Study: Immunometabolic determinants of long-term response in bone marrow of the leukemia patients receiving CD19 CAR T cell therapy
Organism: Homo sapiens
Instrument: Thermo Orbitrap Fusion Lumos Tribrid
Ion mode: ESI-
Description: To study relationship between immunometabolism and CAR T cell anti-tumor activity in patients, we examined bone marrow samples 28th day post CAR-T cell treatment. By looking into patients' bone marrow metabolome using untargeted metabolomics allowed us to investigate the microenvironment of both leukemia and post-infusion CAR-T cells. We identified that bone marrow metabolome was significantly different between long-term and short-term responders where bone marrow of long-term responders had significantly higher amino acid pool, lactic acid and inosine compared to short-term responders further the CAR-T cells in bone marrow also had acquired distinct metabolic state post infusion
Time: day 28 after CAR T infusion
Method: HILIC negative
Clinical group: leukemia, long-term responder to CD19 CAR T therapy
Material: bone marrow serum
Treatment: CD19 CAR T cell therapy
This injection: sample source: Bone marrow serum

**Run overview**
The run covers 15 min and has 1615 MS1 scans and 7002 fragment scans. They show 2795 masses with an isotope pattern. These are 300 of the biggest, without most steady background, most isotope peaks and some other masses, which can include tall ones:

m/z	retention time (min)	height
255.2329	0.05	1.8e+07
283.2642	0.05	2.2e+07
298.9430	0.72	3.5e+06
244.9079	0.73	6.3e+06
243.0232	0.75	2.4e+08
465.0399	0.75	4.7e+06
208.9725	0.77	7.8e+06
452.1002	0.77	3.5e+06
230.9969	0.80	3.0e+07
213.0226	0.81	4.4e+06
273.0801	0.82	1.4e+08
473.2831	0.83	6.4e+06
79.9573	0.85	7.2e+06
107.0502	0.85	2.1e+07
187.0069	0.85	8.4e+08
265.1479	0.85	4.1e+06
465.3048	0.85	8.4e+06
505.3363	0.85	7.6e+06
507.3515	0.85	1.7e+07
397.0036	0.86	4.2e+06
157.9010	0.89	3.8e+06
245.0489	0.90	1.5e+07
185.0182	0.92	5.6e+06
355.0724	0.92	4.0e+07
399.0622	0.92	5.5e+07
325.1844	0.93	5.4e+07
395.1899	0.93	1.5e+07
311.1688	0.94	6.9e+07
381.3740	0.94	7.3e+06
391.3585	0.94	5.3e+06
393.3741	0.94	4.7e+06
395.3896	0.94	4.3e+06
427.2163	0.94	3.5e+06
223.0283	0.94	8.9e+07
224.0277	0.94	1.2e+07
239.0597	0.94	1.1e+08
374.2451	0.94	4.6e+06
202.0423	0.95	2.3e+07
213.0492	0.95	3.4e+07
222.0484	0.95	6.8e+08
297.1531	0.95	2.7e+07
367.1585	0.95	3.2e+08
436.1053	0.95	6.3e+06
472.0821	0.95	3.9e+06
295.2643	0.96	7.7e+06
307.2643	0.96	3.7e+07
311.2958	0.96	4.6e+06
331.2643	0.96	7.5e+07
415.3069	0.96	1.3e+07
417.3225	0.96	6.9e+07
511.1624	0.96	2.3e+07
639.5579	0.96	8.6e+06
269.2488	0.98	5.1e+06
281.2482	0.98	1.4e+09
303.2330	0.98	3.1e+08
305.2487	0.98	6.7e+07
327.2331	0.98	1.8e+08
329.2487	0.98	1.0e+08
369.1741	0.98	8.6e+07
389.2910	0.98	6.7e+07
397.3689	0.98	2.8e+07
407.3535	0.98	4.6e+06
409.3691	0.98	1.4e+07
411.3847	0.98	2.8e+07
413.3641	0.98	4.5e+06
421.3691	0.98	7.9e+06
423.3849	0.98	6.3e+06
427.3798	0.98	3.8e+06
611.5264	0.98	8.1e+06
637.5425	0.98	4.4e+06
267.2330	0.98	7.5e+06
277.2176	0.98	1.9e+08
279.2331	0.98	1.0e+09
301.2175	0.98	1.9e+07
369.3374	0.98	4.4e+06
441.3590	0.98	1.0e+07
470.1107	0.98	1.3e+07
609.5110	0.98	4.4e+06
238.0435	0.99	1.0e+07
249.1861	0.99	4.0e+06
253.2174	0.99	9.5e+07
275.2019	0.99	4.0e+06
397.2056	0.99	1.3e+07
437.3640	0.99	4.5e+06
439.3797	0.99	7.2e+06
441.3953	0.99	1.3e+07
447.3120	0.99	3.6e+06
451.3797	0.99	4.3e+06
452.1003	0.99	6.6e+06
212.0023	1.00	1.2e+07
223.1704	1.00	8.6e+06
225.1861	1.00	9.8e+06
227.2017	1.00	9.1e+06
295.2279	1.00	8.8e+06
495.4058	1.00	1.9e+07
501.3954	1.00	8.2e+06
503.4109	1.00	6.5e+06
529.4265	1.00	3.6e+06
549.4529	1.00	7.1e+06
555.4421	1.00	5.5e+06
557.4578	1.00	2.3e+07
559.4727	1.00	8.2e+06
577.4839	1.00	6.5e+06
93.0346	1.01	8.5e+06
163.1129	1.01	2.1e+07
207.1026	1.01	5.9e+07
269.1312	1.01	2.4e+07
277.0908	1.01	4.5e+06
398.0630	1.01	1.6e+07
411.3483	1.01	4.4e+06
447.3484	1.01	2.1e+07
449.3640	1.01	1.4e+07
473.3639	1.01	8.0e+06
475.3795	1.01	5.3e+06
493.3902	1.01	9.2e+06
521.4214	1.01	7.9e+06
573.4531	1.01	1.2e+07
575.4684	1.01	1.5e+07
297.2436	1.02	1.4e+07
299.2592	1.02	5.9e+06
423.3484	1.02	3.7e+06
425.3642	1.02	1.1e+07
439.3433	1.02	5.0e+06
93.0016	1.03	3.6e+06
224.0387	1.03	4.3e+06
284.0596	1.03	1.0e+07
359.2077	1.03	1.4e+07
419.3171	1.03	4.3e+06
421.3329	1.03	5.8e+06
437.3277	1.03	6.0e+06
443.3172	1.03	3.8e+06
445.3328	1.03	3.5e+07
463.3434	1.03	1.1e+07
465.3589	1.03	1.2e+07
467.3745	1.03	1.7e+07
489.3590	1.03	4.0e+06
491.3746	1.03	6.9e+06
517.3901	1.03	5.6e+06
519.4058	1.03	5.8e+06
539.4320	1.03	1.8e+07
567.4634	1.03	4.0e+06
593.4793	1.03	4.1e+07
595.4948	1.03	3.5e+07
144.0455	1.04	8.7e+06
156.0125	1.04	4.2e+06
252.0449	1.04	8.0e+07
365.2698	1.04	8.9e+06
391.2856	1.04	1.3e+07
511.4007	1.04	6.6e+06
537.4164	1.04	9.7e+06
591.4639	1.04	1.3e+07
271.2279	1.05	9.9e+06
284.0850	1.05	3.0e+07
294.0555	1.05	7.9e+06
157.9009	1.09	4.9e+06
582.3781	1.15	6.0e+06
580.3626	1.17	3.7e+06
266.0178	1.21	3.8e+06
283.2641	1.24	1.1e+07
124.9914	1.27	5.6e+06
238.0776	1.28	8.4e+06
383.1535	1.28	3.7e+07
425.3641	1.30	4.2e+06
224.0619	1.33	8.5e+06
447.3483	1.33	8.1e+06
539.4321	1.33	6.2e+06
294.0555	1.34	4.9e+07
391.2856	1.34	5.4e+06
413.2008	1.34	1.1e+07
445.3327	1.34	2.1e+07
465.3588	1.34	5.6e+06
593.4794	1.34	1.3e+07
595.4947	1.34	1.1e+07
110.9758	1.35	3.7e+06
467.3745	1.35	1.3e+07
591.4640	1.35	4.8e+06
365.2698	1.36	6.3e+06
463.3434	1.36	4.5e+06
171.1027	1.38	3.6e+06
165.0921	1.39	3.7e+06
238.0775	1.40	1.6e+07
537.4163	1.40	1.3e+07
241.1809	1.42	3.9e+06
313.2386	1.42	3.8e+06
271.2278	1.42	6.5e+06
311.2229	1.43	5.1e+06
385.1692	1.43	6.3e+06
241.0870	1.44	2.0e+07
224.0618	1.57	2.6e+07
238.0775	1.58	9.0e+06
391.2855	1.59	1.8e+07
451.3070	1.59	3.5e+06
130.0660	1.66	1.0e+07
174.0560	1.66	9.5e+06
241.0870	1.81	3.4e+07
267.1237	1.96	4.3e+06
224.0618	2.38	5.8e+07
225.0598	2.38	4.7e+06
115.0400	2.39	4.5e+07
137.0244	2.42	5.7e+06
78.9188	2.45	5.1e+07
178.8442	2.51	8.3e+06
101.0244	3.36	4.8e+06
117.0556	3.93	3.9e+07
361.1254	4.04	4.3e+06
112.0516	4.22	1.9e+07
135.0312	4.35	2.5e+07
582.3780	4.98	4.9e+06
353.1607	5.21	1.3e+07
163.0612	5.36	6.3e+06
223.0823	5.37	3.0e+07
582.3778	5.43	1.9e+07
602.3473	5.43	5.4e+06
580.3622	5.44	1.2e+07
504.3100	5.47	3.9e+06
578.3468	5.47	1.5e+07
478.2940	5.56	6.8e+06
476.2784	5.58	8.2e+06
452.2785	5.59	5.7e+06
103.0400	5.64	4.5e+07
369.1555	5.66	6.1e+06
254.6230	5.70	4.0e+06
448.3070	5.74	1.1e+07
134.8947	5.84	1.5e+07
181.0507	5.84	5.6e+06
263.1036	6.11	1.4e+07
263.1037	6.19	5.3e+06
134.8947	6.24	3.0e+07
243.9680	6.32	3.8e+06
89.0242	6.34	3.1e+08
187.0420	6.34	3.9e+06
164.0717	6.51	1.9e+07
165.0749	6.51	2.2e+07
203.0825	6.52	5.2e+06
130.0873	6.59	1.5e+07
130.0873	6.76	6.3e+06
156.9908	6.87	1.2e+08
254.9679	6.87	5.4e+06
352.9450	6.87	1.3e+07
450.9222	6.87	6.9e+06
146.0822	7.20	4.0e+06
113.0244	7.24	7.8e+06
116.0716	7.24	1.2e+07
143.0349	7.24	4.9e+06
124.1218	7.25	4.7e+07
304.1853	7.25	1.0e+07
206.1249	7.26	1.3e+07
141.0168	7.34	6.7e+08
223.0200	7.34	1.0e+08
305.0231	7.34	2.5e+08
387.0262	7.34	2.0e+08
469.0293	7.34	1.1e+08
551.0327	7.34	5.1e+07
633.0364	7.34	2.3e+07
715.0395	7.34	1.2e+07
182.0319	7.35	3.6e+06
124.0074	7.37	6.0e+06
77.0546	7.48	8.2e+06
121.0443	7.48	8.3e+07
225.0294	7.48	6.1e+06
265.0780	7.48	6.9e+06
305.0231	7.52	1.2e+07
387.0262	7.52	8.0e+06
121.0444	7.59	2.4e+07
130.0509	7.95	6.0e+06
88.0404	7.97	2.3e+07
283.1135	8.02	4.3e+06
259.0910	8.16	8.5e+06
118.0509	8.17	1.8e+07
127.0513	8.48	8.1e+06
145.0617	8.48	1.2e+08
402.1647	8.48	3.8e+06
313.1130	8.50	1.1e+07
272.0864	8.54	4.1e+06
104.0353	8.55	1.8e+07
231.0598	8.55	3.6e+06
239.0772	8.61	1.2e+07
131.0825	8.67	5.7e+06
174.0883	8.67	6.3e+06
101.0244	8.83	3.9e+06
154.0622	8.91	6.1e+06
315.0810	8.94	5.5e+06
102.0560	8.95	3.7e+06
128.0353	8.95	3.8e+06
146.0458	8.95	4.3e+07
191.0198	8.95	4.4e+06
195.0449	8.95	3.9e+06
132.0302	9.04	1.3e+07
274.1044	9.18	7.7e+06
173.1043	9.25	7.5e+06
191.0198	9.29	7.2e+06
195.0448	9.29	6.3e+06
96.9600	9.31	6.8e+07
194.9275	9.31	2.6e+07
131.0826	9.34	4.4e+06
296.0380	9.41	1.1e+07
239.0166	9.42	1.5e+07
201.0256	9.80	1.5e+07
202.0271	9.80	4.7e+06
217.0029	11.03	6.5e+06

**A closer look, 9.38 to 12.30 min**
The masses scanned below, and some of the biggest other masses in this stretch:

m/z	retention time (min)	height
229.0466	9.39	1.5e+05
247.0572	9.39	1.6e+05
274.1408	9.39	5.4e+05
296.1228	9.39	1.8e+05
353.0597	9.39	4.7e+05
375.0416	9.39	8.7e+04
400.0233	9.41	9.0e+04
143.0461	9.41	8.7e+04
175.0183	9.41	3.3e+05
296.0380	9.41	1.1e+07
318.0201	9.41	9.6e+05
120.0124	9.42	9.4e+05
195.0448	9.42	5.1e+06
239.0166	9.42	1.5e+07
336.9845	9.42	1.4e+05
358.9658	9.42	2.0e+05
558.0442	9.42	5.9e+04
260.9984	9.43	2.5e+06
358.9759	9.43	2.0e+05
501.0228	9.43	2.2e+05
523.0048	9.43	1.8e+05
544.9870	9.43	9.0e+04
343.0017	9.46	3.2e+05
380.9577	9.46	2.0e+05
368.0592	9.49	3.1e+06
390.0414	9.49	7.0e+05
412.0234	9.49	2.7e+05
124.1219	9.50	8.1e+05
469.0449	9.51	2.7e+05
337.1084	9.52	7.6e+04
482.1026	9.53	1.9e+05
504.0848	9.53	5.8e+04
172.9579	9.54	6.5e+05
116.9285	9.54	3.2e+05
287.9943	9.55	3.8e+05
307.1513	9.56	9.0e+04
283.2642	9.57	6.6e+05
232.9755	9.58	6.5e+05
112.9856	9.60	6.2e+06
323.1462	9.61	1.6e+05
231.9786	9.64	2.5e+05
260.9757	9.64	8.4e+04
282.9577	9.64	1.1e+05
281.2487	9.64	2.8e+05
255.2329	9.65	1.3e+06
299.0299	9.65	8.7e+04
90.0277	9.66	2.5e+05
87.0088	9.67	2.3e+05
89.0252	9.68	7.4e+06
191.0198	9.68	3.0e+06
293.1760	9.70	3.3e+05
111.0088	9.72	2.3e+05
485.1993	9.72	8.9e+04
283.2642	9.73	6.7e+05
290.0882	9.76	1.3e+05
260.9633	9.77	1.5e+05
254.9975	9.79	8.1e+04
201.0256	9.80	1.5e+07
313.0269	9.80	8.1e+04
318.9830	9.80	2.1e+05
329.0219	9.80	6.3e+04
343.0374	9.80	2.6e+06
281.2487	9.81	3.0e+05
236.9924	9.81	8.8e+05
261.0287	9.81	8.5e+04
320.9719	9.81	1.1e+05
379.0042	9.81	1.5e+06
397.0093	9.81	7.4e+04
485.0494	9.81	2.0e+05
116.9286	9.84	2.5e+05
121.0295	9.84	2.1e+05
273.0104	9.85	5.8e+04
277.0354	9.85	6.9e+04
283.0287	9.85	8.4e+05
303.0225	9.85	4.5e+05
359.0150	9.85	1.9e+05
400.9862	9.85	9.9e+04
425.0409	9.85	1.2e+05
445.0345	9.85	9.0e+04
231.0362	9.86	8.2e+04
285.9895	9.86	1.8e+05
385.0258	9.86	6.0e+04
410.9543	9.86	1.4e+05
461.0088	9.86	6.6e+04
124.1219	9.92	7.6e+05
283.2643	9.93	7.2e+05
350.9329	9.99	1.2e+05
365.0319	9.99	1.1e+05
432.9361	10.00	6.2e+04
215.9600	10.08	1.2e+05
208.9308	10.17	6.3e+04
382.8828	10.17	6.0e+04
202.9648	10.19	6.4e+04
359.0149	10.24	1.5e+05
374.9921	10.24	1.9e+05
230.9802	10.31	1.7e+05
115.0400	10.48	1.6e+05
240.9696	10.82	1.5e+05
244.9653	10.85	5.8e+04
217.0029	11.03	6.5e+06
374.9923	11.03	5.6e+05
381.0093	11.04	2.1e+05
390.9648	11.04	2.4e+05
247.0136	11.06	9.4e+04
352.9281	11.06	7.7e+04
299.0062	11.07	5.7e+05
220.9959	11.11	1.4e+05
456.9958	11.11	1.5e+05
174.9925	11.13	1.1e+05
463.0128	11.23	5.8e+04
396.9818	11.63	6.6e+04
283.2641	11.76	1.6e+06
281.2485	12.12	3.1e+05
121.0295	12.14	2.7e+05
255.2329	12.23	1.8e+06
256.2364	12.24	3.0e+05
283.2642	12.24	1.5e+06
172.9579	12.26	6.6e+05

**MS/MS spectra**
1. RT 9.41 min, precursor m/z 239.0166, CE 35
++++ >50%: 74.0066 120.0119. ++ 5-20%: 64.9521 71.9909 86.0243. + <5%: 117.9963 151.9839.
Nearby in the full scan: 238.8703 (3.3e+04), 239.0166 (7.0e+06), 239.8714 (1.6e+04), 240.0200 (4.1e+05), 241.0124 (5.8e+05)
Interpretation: Cystine, C6H12N2O4S2, [M-H]-, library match (level 2). SMILES NC(CSSCC(N)C(=O)O)C(=O)O Isomers are not excluded.
Peak assignments:
  151.9839 C3H6NO2S2- (loss of C3H5NO2)
  120.0119 C3H6NO2S-
  117.9963 C3H4NO2S-
  86.0243 C3H4NO2-
  74.0066 C2H4NS-
  71.9909 C2H2NS-
  64.9521 HS2-

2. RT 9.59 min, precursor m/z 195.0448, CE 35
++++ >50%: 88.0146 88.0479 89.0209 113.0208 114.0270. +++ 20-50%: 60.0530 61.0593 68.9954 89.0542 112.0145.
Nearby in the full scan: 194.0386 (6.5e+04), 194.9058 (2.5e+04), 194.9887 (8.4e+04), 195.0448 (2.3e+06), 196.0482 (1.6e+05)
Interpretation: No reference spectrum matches. Formula: undetermined.

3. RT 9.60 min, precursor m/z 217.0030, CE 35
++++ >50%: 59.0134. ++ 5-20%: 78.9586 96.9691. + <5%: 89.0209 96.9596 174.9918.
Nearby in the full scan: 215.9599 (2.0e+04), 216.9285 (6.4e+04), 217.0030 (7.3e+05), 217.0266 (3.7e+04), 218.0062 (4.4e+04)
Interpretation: Likely inorganic or metal-containing ion. A better scan would help confirm this. (p = 0.78)

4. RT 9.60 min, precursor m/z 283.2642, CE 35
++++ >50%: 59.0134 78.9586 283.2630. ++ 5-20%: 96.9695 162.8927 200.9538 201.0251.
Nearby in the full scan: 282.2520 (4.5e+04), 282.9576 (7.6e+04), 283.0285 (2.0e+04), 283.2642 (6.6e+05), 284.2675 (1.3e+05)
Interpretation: The ion is C18H35O2-.

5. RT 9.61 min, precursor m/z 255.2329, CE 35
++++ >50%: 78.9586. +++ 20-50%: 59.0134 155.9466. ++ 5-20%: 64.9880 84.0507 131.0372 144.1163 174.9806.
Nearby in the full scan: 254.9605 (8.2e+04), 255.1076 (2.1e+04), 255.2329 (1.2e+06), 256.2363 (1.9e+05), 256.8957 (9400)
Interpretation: Best ion formula, uncertain: C16H31O2-. Some main peaks are unassigned, so the spectrum may be mixed.

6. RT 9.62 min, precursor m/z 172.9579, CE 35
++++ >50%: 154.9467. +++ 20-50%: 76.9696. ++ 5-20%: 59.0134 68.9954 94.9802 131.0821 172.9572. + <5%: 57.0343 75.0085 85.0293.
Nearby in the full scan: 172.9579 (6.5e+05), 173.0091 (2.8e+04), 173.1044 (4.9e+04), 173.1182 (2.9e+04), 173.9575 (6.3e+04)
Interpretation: Likely inorganic or metal-containing ion. (p = 0.80)

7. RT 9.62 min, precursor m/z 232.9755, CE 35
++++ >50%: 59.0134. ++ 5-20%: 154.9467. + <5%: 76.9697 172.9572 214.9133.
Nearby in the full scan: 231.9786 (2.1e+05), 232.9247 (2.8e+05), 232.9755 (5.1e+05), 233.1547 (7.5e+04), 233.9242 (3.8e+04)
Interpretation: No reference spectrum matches. Formula candidates: C7H5O7S- 0.50. Small ions: 59.0134 C2H3O2-.

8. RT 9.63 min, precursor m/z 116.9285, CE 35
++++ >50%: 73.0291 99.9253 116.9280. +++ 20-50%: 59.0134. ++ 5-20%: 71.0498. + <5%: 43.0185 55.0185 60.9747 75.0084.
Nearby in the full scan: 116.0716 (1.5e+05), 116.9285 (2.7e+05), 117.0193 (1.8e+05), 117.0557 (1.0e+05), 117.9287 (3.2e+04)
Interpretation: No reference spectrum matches. Formula: undetermined. The spectrum may be mixed.

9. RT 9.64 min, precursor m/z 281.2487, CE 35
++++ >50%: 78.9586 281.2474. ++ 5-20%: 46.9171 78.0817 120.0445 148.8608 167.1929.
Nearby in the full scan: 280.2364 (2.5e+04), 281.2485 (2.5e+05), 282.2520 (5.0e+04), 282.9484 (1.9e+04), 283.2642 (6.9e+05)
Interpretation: Best ion formula, uncertain: C18H33O2-. Some main peaks are unassigned, so the spectrum may be mixed.

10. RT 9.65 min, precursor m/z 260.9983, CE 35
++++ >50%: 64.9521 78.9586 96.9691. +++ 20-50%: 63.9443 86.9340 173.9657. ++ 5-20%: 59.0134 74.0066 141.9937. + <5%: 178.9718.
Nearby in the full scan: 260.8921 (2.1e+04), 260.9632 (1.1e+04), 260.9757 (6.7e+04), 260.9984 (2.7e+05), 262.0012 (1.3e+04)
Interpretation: This mass peaks at the same time as that of scan 1, and the two masses fit one molecule, C6H12N2O4S2, as [M-H]- there and [M+Na-2H]- here. The ion is then C6H10N2NaO4S2-.
Peak assignments:
  173.9657 C3H5NNaO2S2- (loss of C3H5NO2)
  141.9937 C3H5NNaO2S-
  86.9340 NaS2-
  74.0066 C2H4NS-
  64.9521 HS2-
  59.0134 C2H3O2-

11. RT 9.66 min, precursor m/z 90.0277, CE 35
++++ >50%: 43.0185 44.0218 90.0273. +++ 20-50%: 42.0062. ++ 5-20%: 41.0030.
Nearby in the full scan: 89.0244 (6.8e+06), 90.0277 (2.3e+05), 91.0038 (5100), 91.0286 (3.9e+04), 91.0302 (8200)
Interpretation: The ion is C3H5O3-. The selected precursor is its M+1 isotope peak.

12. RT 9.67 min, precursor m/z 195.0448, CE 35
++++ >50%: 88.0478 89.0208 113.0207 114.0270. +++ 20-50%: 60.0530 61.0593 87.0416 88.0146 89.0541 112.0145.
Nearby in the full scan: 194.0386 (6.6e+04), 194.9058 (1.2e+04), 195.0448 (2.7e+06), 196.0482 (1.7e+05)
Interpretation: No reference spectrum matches. Formula: undetermined.

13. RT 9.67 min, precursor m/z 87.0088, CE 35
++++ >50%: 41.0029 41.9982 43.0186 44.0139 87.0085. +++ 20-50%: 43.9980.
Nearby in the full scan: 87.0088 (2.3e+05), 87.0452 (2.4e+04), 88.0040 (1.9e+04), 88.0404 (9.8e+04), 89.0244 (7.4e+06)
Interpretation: The ion is C3H3O3-.

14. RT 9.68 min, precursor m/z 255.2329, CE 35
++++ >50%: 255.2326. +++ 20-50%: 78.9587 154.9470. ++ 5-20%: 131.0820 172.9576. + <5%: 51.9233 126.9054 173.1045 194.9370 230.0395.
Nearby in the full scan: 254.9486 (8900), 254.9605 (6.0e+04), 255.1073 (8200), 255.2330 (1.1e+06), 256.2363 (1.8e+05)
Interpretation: Best ion formula, uncertain: C16H31O2-.

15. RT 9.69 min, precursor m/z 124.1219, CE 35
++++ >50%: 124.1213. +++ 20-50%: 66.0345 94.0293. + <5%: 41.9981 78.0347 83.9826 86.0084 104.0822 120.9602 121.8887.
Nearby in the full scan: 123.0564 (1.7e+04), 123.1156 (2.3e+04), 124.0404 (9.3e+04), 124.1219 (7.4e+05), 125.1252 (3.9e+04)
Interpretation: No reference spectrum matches. Formula: undetermined.

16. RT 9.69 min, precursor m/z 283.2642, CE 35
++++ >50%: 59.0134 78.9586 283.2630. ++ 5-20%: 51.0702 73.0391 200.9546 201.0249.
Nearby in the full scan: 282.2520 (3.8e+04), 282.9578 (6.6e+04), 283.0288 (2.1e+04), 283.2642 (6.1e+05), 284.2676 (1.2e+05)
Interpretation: The ion is C18H35O2-.

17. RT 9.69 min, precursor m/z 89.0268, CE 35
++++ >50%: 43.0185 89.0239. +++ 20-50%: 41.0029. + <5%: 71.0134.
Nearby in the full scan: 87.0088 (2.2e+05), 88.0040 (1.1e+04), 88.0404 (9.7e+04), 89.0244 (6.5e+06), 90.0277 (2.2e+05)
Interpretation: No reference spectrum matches. Formula: undetermined.

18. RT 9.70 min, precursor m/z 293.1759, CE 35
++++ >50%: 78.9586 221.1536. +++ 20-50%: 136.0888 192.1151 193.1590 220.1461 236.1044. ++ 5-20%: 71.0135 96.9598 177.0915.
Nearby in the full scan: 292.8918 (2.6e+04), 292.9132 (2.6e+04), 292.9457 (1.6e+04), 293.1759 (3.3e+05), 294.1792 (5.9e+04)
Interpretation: [M-H]- of C17H26O4; probably CC(C)(C)C1=CC(O)(CCC(=O)O)C=C(C(C)(C)C)C1=O or a near isomer. (p = 0.80).
Candidates for C17H26O4 [M-H]-, with the chance of each:
  CC(C)(C)C1=CC(O)(CCC(=O)O)C=C(C(C)(C)C)C1=O 43%
  something else 57%
Peak assignments:
  236.1044 C13H16O4-•
  221.1536 C14H21O2- (loss of C3H4O2)
  220.1461 C14H20O2-•
  193.1590 C13H21O-
  192.1151 C12H16O2-•
  177.0915 C11H13O2-
  136.0888 C9H12O-•
  71.0135 C3H3O2-

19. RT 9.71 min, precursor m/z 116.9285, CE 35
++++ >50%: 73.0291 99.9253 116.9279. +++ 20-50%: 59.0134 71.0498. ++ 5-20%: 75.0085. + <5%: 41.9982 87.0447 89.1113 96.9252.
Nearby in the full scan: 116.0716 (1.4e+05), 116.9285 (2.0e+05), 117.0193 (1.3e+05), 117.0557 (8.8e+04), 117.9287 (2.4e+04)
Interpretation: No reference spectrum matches. Formula: undetermined. The spectrum may be mixed.

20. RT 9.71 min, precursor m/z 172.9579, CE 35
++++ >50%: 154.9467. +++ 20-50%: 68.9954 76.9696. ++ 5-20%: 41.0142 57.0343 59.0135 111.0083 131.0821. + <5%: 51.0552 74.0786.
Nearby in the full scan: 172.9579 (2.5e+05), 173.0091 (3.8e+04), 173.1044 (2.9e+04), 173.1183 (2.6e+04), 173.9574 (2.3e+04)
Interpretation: Likely inorganic or metal-containing ion. (p = 0.80)

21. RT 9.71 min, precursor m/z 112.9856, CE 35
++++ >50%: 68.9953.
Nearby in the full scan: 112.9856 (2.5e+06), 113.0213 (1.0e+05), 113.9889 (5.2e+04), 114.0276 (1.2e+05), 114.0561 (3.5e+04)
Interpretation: Likely Trifluoroacetic acid, O=C(O)C(F)(F)F (C2HF3O2, [M-H]-). (p = 0.76).
Candidates for C2HF3O2 [M-H]-, with the chance of each:
  Trifluoroacetic acid, O=C(O)C(F)(F)F 76%
  something else 24%
Peak assignments:
  68.9953 CF3- (loss of CO2)

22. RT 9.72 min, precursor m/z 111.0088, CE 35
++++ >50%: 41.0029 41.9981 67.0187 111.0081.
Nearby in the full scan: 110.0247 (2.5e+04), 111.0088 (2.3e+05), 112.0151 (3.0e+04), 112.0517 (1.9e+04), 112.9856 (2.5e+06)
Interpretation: The ion is C5H3O3-. May be an in-source fragment. (p = 1.00).
Peak assignments:
  111.0081 precursor
  67.0187 C4H3O- (loss of CO2)
  41.0029 C2HO- (loss of C3H2O2)

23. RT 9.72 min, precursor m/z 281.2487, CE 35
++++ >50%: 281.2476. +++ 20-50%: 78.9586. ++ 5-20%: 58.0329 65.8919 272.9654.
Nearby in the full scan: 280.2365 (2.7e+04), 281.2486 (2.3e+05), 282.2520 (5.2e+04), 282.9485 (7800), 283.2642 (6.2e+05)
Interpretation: Best ion formula, uncertain: C18H33O2-.

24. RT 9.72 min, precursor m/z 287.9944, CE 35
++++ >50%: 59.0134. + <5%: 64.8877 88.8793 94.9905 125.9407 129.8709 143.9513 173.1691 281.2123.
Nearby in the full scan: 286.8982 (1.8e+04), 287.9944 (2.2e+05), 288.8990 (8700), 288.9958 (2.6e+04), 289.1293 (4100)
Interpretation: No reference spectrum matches. Formula candidates: C8H8N3O5P2- 0.28. Small ions: 59.0134 C2H3O2-.

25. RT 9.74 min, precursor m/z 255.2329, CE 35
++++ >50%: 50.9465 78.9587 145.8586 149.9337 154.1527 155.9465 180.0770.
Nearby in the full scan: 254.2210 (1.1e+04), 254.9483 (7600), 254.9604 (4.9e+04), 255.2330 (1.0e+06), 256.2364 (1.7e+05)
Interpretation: Best ion formula, uncertain: C16H31O2-. Some main peaks are unassigned, so the spectrum may be mixed.

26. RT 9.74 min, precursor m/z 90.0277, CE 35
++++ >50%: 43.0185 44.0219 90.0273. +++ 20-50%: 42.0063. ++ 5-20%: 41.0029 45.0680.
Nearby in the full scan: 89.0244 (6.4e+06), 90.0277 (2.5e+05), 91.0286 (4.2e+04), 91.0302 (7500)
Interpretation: The ion is C3H5O3-. The selected precursor is its M+1 isotope peak.

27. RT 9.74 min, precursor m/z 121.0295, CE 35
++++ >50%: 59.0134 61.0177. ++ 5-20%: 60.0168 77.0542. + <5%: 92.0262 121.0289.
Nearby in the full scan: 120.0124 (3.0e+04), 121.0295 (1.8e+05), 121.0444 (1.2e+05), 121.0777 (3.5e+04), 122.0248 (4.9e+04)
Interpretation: C7H5O2-; most likely C7H6O2 as [M-H]-. No structure assigned. Some main peaks are unassigned, so the spectrum may be mixed.

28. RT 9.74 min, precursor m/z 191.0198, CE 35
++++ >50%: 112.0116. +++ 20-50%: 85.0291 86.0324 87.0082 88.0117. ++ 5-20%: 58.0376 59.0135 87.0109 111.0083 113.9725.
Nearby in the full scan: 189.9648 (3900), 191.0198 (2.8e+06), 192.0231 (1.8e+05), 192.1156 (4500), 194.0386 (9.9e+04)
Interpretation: The ion is C6H7O7-. Some main peaks are unassigned, so the spectrum may be mixed.

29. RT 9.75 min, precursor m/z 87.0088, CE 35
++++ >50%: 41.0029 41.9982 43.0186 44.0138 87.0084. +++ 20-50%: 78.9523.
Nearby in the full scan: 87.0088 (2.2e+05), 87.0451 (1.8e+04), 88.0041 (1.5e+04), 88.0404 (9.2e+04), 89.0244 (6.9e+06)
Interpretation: The ion is C3H3O3-. May be an in-source fragment.

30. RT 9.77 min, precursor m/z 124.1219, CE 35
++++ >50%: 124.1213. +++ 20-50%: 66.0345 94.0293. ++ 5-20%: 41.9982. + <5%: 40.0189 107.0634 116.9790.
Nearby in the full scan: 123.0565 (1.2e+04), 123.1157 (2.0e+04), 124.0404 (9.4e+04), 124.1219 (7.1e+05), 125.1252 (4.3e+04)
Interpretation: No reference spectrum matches. Formula: undetermined.

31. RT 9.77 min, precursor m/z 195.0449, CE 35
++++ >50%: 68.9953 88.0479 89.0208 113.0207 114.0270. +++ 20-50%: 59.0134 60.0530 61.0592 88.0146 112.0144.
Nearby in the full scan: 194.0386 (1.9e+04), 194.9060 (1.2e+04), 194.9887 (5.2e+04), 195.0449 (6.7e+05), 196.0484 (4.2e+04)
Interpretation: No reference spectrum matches. Formula: undetermined. Small ions: 59.0134 C2H3O2-.

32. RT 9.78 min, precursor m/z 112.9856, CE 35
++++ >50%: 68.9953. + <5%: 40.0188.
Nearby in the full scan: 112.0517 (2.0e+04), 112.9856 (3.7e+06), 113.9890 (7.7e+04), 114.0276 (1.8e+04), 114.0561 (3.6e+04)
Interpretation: Likely Trifluoroacetic acid, O=C(O)C(F)(F)F (C2HF3O2, [M-H]-). (p = 0.76).
Candidates for C2HF3O2 [M-H]-, with the chance of each:
  Trifluoroacetic acid, O=C(O)C(F)(F)F 76%
  something else 24%
Peak assignments:
  68.9953 CF3- (loss of CO2)

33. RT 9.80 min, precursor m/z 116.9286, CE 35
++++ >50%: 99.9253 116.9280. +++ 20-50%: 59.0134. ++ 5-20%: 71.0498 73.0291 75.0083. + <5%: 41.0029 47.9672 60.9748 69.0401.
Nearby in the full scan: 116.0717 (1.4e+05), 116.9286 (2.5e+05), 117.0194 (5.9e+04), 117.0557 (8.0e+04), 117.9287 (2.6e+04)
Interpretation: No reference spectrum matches. Formula: undetermined.

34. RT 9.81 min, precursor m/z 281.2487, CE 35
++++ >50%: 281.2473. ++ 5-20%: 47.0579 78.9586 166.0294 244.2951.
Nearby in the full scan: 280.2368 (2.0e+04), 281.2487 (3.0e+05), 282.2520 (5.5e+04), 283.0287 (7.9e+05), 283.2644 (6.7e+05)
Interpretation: The ion is C18H33O2-.

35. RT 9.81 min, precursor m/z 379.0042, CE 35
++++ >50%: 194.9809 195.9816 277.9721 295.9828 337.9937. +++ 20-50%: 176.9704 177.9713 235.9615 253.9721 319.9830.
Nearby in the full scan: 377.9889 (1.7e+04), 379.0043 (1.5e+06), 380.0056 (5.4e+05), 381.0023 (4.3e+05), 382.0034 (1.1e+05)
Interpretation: Likely inorganic or metal-containing ion. (p = 0.80)

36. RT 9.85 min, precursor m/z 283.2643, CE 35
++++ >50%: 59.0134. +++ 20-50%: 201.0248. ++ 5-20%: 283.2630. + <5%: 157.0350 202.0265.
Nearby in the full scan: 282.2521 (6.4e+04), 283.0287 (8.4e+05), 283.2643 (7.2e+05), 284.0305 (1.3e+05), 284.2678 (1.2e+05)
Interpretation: The ion is C18H35O2-. (p = 1.00).
Peak assignments:
  283.2630 precursor
  59.0134 C2H3O2-

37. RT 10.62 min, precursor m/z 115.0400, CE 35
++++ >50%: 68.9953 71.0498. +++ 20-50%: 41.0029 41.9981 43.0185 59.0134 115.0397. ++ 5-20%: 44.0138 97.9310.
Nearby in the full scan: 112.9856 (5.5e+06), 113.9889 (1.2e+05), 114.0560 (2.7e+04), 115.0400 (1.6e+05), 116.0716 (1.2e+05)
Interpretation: The ion is C5H7O3-. (p = 1.00).
Peak assignments:
  115.0397 precursor
  71.0498 C4H7O- (loss of CO2)
  59.0134 C2H3O2- (loss of C3H4O)
  43.0185 C2H3O- (loss of C3H4O2)
  41.0029 C2HO- (loss of C3H6O2)

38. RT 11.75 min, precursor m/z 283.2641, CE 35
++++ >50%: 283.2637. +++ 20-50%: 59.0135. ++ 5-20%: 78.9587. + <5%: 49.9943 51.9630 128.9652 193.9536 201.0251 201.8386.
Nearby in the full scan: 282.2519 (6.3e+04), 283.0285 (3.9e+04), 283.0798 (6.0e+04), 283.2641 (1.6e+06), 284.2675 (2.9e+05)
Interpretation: The ion is C18H35O2-. (p = 1.00).
Peak assignments:
  283.2637 precursor
  59.0135 C2H3O2-

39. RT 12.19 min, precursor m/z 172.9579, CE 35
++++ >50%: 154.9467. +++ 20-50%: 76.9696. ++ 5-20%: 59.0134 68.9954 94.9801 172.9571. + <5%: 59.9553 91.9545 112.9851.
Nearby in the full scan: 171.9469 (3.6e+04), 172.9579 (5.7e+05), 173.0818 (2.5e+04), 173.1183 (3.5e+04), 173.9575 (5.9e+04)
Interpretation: Likely inorganic or metal-containing ion. (p = 0.80)

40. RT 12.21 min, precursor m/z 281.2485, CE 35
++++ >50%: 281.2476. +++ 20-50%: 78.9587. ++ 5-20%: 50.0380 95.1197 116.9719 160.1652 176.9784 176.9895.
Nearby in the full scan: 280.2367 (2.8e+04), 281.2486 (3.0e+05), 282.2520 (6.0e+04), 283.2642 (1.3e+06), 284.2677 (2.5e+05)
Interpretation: Best ion formula, uncertain: C18H33O2-.

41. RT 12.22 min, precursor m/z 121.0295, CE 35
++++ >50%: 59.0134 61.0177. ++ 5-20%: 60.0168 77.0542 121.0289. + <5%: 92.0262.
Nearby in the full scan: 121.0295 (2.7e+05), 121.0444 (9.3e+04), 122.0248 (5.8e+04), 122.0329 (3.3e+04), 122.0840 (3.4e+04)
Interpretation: C7H5O2-; most likely C7H6O2 as [M-H]-. No structure assigned.

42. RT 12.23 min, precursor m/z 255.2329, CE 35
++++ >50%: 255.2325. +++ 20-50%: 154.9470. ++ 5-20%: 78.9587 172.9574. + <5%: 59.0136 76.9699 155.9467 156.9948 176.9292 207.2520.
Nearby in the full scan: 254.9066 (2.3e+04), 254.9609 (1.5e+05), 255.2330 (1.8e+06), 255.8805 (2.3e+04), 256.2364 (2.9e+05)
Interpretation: The ion is C16H31O2-.

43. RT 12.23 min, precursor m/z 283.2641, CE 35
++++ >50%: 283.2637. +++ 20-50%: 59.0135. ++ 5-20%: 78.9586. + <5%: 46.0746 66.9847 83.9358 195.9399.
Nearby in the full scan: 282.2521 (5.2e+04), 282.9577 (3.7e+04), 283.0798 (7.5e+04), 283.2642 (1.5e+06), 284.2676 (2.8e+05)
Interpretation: The ion is C18H35O2-.

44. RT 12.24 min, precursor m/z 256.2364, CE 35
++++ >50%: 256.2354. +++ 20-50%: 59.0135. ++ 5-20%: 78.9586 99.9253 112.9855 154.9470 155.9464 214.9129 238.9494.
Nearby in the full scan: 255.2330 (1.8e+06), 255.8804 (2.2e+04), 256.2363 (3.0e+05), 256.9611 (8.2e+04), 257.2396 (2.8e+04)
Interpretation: The ion is C16H31O2-. The selected precursor is its M+1 isotope peak.

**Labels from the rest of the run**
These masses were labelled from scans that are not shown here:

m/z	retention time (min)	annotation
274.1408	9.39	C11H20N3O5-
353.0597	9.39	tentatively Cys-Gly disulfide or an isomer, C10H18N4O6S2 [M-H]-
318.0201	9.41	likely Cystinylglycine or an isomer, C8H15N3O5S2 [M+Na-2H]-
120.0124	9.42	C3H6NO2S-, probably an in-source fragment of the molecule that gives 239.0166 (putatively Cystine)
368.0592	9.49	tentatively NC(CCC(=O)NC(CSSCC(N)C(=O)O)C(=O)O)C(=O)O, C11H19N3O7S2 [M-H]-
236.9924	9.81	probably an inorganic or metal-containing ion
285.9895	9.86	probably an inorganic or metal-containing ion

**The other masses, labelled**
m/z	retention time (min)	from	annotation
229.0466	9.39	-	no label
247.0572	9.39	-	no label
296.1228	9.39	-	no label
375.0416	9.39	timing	probably [M+Na-2H]- of the molecule that gives 353.0597 (tentatively Cys-Gly disulfide or an isomer)
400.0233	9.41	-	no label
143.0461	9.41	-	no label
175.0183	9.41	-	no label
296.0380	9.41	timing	probably [M-H]- of the molecule that gives 318.0201 (likely Cystinylglycine or an isomer)
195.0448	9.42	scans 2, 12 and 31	no label
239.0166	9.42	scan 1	putatively Cystine, C6H12N2O4S2 [M-H]-
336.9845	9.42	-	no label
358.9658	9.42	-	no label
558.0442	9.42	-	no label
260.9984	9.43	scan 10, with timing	probably [M+Na-2H]- of the molecule that gives 239.0166 (putatively Cystine)
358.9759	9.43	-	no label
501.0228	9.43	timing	probably [2M+Na-2H]- of the molecule that gives 239.0166 (putatively Cystine)
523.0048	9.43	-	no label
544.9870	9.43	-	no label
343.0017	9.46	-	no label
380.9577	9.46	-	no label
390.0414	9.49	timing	probably [M+Na-2H]- of the molecule that gives 368.0592 (tentatively NC(CCC(=O)NC(CSSCC(N)C(=O)O)C(=O)O)C(=O)O)
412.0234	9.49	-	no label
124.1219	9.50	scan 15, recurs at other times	no label (perhaps background, or a peak's tail)
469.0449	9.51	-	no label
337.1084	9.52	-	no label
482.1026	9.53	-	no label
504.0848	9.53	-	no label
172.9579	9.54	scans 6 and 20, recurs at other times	probably an inorganic or metal-containing ion (perhaps background, or a peak's tail)
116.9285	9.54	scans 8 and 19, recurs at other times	no label (perhaps background, or a peak's tail)
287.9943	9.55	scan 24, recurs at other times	no label (perhaps background, or a peak's tail)
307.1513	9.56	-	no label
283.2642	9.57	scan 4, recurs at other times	probably C18H35O2- (perhaps background, or a peak's tail)
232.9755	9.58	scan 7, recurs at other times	no label (perhaps background, or a peak's tail)
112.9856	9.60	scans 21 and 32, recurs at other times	likely Trifluoroacetic acid, C2HF3O2 [M-H]-, usually a lab contaminant (perhaps background, or a peak's tail)
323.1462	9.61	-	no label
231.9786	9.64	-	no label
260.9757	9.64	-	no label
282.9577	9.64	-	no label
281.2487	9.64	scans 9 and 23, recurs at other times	tentatively C18H33O2- (the spectrum may be mixed) (perhaps background, or a peak's tail)
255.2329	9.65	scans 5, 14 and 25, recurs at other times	tentatively C16H31O2- (the spectrum may be mixed) (perhaps background, or a peak's tail)
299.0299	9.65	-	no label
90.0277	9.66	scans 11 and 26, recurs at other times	perhaps an isotope peak of C3H5O3- (perhaps background, or a peak's tail)
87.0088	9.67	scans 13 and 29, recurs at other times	probably C3H3O3- (perhaps background, or a peak's tail)
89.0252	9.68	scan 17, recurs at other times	no label (perhaps background, or a peak's tail)
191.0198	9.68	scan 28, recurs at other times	probably C6H7O7- (the spectrum may be mixed) (perhaps background, or a peak's tail)
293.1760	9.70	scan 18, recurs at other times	likely CC(C)(C)C1=CC(O)(CCC(=O)O)C=C(C(C)(C)C)C1=O or an isomer, C17H26O4 [M-H]-, usually a lab contaminant (perhaps background, or a peak's tail)
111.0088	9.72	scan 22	C5H3O3-
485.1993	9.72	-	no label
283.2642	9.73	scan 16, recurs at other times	probably C18H35O2- (perhaps background, or a peak's tail)
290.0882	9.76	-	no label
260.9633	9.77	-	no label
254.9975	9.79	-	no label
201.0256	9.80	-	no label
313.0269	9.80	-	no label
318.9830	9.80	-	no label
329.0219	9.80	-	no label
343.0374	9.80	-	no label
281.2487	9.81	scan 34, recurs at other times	probably C18H33O2- (perhaps background, or a peak's tail)
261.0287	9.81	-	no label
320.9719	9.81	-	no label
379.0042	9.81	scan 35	probably an inorganic or metal-containing ion
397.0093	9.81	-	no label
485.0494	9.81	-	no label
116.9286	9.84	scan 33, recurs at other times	no label (perhaps background, or a peak's tail)
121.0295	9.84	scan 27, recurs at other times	probably C7H6O2 [M-H]- (the spectrum may be mixed) (perhaps background, or a peak's tail)
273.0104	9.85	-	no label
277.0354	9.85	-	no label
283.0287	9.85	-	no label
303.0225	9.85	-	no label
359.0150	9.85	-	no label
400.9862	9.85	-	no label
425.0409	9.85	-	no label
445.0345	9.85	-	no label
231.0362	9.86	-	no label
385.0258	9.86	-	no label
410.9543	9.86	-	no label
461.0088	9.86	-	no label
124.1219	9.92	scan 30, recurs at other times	no label (perhaps background, or a peak's tail)
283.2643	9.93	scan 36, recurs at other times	C18H35O2- (perhaps background, or a peak's tail)
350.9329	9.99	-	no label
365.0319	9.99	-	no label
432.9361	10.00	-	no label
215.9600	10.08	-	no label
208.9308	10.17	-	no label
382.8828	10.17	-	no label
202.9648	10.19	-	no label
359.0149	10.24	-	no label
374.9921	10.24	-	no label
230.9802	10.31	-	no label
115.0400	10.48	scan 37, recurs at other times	C5H7O3- (perhaps background, or a peak's tail)
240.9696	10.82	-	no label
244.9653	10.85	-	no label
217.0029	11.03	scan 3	probably an inorganic or metal-containing ion
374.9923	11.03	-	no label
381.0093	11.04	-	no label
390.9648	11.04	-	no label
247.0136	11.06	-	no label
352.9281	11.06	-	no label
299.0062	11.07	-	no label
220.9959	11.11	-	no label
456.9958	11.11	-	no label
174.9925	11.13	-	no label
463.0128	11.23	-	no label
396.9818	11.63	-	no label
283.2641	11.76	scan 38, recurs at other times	C18H35O2- (perhaps background, or a peak's tail)
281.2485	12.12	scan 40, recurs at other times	tentatively C18H33O2- (perhaps background, or a peak's tail)
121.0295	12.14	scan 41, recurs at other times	probably C7H6O2 [M-H]- (perhaps background, or a peak's tail)
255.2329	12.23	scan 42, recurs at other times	probably C16H31O2- (perhaps background, or a peak's tail)
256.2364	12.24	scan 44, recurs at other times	perhaps an isotope peak of C16H31O2- (perhaps background, or a peak's tail)
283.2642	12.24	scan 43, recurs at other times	probably C18H35O2- (perhaps background, or a peak's tail)
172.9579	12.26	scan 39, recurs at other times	probably an inorganic or metal-containing ion (perhaps background, or a peak's tail)

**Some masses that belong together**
- At 9.39 min, 2 masses probably come from one molecule, tentatively Cys-Gly disulfide or an isomer (C10H18N4O6S2): 353.0597 [M-H]- and 375.0416 [M+Na-2H]-.
- At 9.41 min, 2 masses probably come from one molecule, likely Cystinylglycine or an isomer (C8H15N3O5S2): 318.0201 [M+Na-2H]- and 296.0380 [M-H]-.
- At 9.42 min, 4 masses probably come from one molecule, putatively Cystine (C6H12N2O4S2): 239.0166 [M-H]-, 260.9984 [M+Na-2H]-, 501.0228 [2M+Na-2H]- and 120.0124 fragment.
- At 9.49 min, 2 masses probably come from one molecule, tentatively NC(CCC(=O)NC(CSSCC(N)C(=O)O)C(=O)O)C(=O)O (C11H19N3O7S2): 368.0592 [M-H]- and 390.0414 [M+Na-2H]-.